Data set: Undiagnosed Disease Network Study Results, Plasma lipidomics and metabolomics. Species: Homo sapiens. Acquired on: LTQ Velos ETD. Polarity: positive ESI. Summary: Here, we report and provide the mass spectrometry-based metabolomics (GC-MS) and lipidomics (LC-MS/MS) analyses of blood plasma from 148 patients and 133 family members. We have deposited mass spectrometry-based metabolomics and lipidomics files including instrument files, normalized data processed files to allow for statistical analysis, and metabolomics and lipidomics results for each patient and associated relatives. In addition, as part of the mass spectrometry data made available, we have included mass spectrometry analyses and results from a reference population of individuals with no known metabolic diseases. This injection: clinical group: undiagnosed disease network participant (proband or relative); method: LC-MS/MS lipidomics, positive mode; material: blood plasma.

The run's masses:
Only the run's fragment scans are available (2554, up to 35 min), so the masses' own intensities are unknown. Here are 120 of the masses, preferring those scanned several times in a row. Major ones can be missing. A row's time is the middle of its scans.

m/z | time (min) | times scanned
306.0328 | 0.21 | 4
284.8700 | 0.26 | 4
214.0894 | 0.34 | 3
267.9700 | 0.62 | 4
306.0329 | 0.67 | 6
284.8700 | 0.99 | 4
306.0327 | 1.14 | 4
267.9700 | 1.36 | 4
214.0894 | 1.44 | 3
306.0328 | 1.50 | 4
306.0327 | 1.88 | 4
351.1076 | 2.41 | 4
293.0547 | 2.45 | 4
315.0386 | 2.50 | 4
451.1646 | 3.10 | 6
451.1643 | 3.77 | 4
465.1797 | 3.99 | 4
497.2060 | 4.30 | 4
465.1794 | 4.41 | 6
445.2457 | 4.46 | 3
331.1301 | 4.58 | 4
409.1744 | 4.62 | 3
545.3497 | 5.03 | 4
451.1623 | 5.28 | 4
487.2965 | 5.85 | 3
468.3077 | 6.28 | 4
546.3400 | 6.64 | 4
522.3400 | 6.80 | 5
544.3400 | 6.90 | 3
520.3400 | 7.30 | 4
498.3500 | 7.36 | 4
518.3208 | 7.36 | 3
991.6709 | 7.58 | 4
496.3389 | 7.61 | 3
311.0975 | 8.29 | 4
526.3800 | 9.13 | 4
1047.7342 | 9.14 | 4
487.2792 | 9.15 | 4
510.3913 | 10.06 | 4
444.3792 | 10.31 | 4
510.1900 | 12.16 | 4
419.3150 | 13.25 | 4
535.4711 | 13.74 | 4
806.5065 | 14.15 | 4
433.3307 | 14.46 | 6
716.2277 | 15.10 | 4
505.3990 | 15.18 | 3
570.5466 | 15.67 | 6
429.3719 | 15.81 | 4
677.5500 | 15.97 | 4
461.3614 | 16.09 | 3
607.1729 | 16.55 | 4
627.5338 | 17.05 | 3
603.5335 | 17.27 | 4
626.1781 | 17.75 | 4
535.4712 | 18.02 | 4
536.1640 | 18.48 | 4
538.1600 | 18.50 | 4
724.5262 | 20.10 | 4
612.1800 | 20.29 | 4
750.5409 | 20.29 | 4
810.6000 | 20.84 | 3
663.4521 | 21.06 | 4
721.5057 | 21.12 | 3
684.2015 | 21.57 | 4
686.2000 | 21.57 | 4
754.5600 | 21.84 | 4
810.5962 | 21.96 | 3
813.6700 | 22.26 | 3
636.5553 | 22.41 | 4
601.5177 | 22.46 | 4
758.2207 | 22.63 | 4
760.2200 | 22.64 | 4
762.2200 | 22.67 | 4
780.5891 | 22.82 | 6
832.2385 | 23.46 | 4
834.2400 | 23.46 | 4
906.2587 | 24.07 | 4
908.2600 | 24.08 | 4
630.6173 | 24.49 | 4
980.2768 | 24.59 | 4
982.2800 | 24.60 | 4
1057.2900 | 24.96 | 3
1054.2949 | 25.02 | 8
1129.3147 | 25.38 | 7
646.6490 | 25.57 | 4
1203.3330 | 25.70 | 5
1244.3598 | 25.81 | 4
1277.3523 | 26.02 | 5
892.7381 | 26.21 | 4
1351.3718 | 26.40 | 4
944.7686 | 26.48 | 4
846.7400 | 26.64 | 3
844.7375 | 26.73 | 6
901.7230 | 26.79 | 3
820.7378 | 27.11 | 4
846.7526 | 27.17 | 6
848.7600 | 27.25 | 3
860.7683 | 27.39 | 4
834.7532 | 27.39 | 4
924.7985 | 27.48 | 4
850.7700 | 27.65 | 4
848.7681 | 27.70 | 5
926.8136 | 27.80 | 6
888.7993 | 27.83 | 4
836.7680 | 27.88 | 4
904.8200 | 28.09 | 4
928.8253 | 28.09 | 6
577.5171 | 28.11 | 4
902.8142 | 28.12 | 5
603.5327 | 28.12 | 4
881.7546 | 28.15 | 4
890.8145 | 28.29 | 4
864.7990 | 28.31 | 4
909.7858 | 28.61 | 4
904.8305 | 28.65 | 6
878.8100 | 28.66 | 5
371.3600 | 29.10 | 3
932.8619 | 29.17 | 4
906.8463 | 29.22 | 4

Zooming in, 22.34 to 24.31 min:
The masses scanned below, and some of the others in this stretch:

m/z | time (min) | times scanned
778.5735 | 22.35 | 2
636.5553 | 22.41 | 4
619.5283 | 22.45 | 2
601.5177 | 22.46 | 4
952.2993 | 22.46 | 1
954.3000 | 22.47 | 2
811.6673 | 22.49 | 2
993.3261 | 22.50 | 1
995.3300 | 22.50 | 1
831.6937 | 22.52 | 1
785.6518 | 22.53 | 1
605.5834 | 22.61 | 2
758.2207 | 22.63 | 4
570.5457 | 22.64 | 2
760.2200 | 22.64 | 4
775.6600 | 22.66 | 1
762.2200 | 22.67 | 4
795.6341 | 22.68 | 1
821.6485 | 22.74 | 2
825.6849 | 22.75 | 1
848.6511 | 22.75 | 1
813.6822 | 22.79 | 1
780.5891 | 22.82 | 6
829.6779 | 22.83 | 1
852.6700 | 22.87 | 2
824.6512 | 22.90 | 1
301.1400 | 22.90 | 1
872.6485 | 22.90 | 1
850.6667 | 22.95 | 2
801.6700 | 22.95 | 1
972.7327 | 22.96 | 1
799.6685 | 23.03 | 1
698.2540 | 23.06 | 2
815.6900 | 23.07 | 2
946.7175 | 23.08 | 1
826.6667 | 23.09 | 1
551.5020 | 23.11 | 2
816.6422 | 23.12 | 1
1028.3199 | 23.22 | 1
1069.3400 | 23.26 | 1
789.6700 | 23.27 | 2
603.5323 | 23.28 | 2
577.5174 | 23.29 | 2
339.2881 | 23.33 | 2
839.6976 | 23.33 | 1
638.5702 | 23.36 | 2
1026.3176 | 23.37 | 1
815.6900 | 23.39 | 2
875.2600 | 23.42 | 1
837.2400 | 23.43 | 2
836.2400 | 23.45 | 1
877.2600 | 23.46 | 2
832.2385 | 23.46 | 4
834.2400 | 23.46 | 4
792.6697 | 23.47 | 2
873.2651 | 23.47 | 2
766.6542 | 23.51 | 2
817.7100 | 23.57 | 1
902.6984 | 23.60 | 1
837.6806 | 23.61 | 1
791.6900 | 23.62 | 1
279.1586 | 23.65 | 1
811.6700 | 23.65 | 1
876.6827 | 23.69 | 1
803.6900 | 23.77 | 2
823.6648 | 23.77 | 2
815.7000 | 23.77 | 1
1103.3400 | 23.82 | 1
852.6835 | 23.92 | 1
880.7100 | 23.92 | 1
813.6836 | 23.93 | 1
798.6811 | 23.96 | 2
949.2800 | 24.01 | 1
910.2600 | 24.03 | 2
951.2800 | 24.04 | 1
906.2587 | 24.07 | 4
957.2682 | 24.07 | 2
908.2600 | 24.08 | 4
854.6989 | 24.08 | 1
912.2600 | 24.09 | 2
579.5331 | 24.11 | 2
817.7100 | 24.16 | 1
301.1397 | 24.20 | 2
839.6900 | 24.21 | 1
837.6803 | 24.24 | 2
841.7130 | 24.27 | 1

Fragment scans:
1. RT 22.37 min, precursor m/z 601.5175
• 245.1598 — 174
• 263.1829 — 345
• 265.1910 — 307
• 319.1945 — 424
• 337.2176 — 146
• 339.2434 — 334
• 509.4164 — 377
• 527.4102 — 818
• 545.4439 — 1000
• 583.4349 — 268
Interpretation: Tentative composition C39H69O4+. This scan alone may not settle the call. Some main peaks are unassigned, so the spectrum may be mixed.

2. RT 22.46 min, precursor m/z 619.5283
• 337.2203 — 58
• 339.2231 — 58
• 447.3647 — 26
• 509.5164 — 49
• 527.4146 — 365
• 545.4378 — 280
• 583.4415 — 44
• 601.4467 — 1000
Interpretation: Composition C39H71O5+; not identified further. This scan alone may not settle the call. Some main peaks are unassigned, so the spectrum may be mixed.

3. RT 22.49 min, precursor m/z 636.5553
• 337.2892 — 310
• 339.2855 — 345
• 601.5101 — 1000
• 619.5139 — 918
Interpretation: Composition C39H74NO5+; not identified further. This scan alone may not settle the call.

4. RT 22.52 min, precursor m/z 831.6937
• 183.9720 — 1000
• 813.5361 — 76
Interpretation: Tentative composition C47H96N2O7P+. This scan alone may not settle the call. Some main peaks are unassigned, so the spectrum may be mixed.

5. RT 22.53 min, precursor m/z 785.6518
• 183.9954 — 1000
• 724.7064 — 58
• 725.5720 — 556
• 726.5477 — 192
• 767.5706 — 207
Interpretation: Tentative composition C45H90N2O6P+. This scan alone may not settle the call.

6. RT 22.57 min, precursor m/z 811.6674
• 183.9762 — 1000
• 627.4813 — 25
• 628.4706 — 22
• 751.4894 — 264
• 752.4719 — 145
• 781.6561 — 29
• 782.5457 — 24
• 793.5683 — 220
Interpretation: Tentative composition C47H92N2O6P+. This scan alone may not settle the call.

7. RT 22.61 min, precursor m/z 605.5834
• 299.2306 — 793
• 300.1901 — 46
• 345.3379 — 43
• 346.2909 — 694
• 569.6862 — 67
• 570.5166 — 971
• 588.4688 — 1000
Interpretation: Reads as inorganic or metal-containing ion. This scan alone may not settle the call.

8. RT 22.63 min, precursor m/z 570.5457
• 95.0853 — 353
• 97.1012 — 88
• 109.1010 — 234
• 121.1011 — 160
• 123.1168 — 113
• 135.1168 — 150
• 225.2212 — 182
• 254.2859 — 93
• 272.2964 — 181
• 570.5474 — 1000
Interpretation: Formula candidates: C35H72NO4+ 0.58. Under C35H72NO4+: fragment formulas: 225.2212 C15H29O+, 135.1168 C10H15+, 123.1168 C9H15+, 121.1011 C9H13+, 109.1010 C8H13+, 97.1012 C7H13+, 95.0853 C7H11+.

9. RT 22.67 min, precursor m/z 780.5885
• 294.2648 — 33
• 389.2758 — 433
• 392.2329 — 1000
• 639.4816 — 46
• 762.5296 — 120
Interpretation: Tentative composition C45H83NO7P+. This scan alone may not settle the call.
Annotated peaks: m/z 392.2329 C22H35NO3P+

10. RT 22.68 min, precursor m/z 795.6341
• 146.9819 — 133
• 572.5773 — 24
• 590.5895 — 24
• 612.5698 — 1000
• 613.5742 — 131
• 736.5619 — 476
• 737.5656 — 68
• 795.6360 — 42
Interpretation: Ion C44H89N2NaO6P+, likely [M+Na]+ of C44H89N2O6P; structure open. Class: Sphingolipids.
Annotated peaks: m/z 146.9819 C2H5NaO4P+ | m/z 736.5619 C41H80NNaO6P+ loss of C3H9N | m/z 795.6360 precursor

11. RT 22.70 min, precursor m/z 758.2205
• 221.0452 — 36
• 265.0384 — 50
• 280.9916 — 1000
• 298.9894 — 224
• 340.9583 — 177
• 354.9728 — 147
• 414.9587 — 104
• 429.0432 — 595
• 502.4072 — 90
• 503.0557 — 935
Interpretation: Reads as siloxane background ion. This scan alone may not settle the call.

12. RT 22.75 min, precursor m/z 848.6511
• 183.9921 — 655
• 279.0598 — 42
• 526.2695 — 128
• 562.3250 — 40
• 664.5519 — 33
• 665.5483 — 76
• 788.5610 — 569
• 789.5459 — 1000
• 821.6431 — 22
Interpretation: Tentative composition C50H91NO7P+. This scan alone may not settle the call. Some main peaks are unassigned, so the spectrum may be mixed.

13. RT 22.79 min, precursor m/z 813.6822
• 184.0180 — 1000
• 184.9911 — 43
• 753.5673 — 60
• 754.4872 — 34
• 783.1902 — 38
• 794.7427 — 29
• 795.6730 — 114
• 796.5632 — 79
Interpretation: Tentative composition C47H94N2O6P+.

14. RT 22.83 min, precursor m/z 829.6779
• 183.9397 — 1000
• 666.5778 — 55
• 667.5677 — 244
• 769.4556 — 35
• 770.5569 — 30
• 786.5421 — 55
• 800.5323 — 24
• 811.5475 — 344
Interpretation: Tentative composition C47H94N2O7P+. This scan alone may not settle the call. Some main peaks are unassigned, so the spectrum may be mixed.

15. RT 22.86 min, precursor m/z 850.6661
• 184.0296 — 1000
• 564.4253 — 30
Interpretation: Tentative composition C50H93NO7P+. This scan alone may not settle the call.

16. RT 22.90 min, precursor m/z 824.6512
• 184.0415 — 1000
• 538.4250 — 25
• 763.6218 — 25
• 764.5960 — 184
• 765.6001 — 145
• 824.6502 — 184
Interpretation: Tentative composition C48H91NO7P+. This scan alone may not settle the call. Some main peaks are unassigned, so the spectrum may be mixed.

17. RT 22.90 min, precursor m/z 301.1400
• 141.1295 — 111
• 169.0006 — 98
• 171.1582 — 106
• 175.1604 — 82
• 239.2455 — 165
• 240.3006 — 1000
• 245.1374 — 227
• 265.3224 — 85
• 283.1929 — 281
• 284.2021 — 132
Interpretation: Composition C16H22NaO4+; not identified further. This ion alone may not settle the call.

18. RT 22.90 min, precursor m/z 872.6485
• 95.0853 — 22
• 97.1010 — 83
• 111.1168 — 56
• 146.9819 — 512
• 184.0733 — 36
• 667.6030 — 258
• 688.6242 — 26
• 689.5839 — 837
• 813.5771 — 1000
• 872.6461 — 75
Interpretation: Ion C50H92NNaO7P+, likely [M+Na]+ of C50H92NO7P; structure open. Class: Glycerophospholipids.
Annotated peaks: m/z 97.1010 C7H13+ | m/z 111.1168 C8H15+ | m/z 146.9819 C2H5NaO4P+ | m/z 813.5771 C47H83NaO7P+ loss of C3H9N | m/z 872.6461 precursor

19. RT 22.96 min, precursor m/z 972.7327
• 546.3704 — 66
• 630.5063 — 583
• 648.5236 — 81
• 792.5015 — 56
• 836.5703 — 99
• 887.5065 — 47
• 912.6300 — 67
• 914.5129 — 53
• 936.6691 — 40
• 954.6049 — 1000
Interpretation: Composition C54H102NO13+; not identified further. This scan alone may not settle the call. Some main peaks are unassigned, so the spectrum may be mixed.

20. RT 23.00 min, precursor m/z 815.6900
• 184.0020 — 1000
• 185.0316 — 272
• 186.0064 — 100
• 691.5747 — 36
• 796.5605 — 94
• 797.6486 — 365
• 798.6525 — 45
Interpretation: Tentative composition C47H94N2O6P+. The selected precursor is its M+2 isotope peak.

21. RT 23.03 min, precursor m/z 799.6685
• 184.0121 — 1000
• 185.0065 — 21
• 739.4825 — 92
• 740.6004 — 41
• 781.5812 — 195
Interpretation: Tentative composition C46H92N2O6P+. This scan alone may not settle the call.

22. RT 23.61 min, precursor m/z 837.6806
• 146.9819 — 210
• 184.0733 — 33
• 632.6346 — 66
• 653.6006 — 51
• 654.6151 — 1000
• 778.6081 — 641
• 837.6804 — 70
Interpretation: Probably SM 42:1;O2, C47H95N2O6P, as [M+Na]+.
Annotated peaks: m/z 146.9819 C2H5NaO4P+ | m/z 778.6081 C44H86NNaO6P+ loss of C3H9N | m/z 837.6804 precursor

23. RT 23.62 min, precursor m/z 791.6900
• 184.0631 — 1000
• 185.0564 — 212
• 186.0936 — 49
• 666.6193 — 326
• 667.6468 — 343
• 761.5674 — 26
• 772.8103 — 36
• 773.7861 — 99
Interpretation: Tentative composition C45H94N2O6P+. The selected precursor is its M+2 isotope peak.

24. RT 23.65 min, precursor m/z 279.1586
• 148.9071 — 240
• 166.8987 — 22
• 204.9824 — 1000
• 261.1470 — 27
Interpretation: Tentative composition C16H23O4+. Some main peaks are unassigned, so the spectrum may be mixed.

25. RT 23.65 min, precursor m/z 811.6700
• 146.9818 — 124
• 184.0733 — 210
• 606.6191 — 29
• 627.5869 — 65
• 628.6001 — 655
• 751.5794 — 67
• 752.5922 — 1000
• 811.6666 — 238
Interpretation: Probably SM 40:0;O2, C45H93N2O6P, as [M+Na]+.
Annotated peaks: m/z 146.9818 C2H5NaO4P+ | m/z 752.5922 C42H84NNaO6P+ loss of C3H9N | m/z 811.6666 precursor

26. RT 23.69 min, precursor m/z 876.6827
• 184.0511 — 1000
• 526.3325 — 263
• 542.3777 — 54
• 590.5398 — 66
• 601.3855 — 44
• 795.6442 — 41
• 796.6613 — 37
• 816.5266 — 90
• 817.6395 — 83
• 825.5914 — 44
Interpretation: Tentative composition C52H95NO7P+. This scan alone may not settle the call.
Annotated peaks: m/z 184.0511 C12H8O2+• | m/z 795.6442 C51H88O4P+

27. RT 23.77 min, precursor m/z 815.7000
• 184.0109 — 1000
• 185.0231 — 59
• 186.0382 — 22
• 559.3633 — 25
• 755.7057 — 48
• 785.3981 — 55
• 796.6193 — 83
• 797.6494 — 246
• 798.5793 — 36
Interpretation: Composition C47H96N2O6P+; not identified further. This scan alone may not settle the call.

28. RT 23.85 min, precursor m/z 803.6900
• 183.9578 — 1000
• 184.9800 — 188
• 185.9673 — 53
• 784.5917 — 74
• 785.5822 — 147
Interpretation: Tentative composition C46H94N2O6P+. The selected precursor is its M+2 isotope peak.

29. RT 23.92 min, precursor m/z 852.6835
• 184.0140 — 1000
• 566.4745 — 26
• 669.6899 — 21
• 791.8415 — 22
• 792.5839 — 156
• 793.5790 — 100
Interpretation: Tentative composition C50H95NO7P+. Class: Glycerophospholipids. This scan alone may not settle the call.

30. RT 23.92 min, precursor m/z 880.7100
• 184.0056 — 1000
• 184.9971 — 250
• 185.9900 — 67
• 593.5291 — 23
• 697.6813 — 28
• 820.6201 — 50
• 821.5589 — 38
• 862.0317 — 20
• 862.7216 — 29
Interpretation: Composition C52H99NO7P+; not identified further. This scan alone may not settle the call.

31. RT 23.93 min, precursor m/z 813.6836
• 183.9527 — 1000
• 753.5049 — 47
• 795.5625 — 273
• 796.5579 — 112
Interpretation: Tentative composition C47H94N2O6P+. This scan alone may not settle the call. Some main peaks are unassigned, so the spectrum may be mixed.

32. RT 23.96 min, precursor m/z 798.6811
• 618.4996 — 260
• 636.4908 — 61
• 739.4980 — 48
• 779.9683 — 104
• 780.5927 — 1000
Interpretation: Composition C47H92NO8+; not identified further. This scan alone may not settle the call.

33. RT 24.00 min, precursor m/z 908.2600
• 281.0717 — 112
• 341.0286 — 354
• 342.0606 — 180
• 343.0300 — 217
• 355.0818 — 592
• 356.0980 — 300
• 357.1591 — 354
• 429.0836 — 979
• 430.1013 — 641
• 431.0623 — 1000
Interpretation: Reads as siloxane background ion. This scan alone may not settle the call.

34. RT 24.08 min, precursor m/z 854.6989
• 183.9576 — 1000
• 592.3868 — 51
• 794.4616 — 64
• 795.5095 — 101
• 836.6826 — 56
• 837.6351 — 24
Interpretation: Tentative composition C50H97NO7P+. This scan alone may not settle the call. Some main peaks are unassigned, so the spectrum may be mixed.

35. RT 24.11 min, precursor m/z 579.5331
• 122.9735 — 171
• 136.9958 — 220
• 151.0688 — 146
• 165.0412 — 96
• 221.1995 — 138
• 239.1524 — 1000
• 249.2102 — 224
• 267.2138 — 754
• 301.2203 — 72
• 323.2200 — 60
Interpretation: Composition C37H71O4+; not identified further. This scan alone may not settle the call. Some main peaks are unassigned, so the spectrum may be mixed.

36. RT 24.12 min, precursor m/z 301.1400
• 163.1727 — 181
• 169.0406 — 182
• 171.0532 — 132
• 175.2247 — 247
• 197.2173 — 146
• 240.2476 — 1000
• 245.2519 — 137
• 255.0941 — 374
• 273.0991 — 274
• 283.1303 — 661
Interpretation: Composition C16H22NaO4+; not identified further. This ion alone may not settle the call.

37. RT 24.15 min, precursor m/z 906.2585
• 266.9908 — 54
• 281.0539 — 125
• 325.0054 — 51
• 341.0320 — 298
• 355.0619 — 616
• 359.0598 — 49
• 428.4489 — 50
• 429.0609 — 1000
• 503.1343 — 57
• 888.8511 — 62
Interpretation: Reads as siloxane background ion. This scan alone may not settle the call.

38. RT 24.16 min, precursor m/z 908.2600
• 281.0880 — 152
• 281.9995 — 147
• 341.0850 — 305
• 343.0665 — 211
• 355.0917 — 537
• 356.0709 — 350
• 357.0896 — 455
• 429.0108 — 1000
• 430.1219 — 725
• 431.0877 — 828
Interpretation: Reads as siloxane background ion. This scan alone may not settle the call.

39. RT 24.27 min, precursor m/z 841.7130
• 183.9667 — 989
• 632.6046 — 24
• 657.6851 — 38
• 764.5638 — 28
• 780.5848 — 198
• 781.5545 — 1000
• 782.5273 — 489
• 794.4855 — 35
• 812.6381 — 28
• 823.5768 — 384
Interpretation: Composition C49H98N2O6P+; not identified further. This scan alone may not settle the call. Some main peaks are unassigned, so the spectrum may be mixed.

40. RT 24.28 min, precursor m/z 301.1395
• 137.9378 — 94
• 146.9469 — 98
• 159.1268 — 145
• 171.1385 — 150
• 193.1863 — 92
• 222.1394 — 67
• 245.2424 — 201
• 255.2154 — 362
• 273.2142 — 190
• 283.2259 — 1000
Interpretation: Tentative composition C16H22NaO4+. This ion alone may not settle the call.

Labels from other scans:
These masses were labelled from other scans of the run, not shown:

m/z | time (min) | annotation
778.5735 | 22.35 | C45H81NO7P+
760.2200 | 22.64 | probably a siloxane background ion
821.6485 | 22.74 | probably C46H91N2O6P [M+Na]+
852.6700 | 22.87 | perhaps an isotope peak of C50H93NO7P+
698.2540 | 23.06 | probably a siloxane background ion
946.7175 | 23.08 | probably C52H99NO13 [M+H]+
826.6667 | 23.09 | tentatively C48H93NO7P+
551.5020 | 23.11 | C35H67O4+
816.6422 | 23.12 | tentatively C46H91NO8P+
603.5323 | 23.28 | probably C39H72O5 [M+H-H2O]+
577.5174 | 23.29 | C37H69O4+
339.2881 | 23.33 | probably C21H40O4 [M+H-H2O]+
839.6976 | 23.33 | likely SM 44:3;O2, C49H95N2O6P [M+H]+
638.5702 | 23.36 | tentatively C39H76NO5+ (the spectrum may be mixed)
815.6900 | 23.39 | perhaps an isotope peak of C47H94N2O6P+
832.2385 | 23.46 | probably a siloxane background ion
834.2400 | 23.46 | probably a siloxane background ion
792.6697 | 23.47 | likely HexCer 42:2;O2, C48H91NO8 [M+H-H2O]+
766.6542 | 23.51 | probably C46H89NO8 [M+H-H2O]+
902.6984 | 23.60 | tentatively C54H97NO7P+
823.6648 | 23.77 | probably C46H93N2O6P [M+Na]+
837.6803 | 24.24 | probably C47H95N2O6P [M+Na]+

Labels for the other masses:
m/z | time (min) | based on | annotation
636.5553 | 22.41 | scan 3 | probably C39H74NO5+
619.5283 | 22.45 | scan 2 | probably C39H71O5+ (the spectrum may be mixed)
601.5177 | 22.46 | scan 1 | tentatively C39H69O4+ (the spectrum may be mixed)
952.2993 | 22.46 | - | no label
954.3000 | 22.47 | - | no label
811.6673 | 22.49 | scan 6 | tentatively C47H92N2O6P+
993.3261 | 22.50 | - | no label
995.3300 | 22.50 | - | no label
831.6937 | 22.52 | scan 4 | tentatively C47H96N2O7P+ (the spectrum may be mixed)
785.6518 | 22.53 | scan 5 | tentatively C45H90N2O6P+
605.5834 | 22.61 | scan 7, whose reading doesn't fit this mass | no label
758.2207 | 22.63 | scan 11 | probably a siloxane background ion
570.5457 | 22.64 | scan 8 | no label
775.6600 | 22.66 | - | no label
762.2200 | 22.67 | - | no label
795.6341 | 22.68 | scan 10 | probably C44H89N2O6P [M+Na]+
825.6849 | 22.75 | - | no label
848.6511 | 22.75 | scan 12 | tentatively C50H91NO7P+ (the spectrum may be mixed)
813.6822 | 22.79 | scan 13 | tentatively C47H94N2O6P+
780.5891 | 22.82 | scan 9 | tentatively C45H83NO7P+
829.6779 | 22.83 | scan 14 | tentatively C47H94N2O7P+ (the spectrum may be mixed)
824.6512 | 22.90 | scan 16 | tentatively C48H91NO7P+ (the spectrum may be mixed)
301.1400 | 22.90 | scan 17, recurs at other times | probably C16H22NaO4+ (perhaps background, or a peak's tail)
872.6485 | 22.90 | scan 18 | probably C50H92NO7P [M+Na]+
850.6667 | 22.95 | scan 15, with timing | probably [M+H]+ of the molecule that gives 872.6485 (C50H92NO7P)
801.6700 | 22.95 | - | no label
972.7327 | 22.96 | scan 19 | probably C54H102NO13+ (the spectrum may be mixed)
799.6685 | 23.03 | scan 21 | tentatively C46H92N2O6P+
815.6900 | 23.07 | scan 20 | perhaps an isotope peak of C47H94N2O6P+
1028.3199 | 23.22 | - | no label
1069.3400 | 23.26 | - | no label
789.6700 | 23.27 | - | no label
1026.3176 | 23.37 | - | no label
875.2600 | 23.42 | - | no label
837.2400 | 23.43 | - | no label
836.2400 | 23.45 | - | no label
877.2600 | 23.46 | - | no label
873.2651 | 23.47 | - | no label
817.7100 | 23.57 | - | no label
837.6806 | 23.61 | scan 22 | likely SM 42:1;O2, C47H95N2O6P [M+Na]+
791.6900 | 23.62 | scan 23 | perhaps an isotope peak of C45H94N2O6P+
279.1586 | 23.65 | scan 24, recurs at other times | tentatively C16H23O4+ (the spectrum may be mixed) (perhaps background, or a peak's tail)
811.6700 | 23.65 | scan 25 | likely SM 40:0;O2, C45H93N2O6P [M+Na]+
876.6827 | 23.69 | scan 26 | tentatively C52H95NO7P+
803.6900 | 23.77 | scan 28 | perhaps an isotope peak of C46H94N2O6P+
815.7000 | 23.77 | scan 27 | probably C47H96N2O6P+
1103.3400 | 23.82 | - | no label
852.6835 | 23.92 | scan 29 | tentatively C50H95NO7P+
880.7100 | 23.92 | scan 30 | probably C52H99NO7P+
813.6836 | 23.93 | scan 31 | tentatively C47H94N2O6P+ (the spectrum may be mixed)
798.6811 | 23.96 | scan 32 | probably C47H92NO8+
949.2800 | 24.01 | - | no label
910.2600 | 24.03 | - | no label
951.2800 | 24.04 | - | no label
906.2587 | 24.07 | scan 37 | probably a siloxane background ion
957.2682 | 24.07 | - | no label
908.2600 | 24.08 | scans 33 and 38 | probably a siloxane background ion
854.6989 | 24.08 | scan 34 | tentatively C50H97NO7P+ (the spectrum may be mixed)
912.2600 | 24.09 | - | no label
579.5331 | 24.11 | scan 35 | probably C37H71O4+ (the spectrum may be mixed)
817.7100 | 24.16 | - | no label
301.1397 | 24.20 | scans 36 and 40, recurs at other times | probably C16H22NaO4+ (perhaps background, or a peak's tail)
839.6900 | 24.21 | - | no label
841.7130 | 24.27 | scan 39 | probably C49H98N2O6P+ (the spectrum may be mixed)

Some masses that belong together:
- At 22.90 min, 2 masses probably come from one molecule, C50H92NO7P: 872.6485 [M+Na]+ and 850.6667 [M+H]+.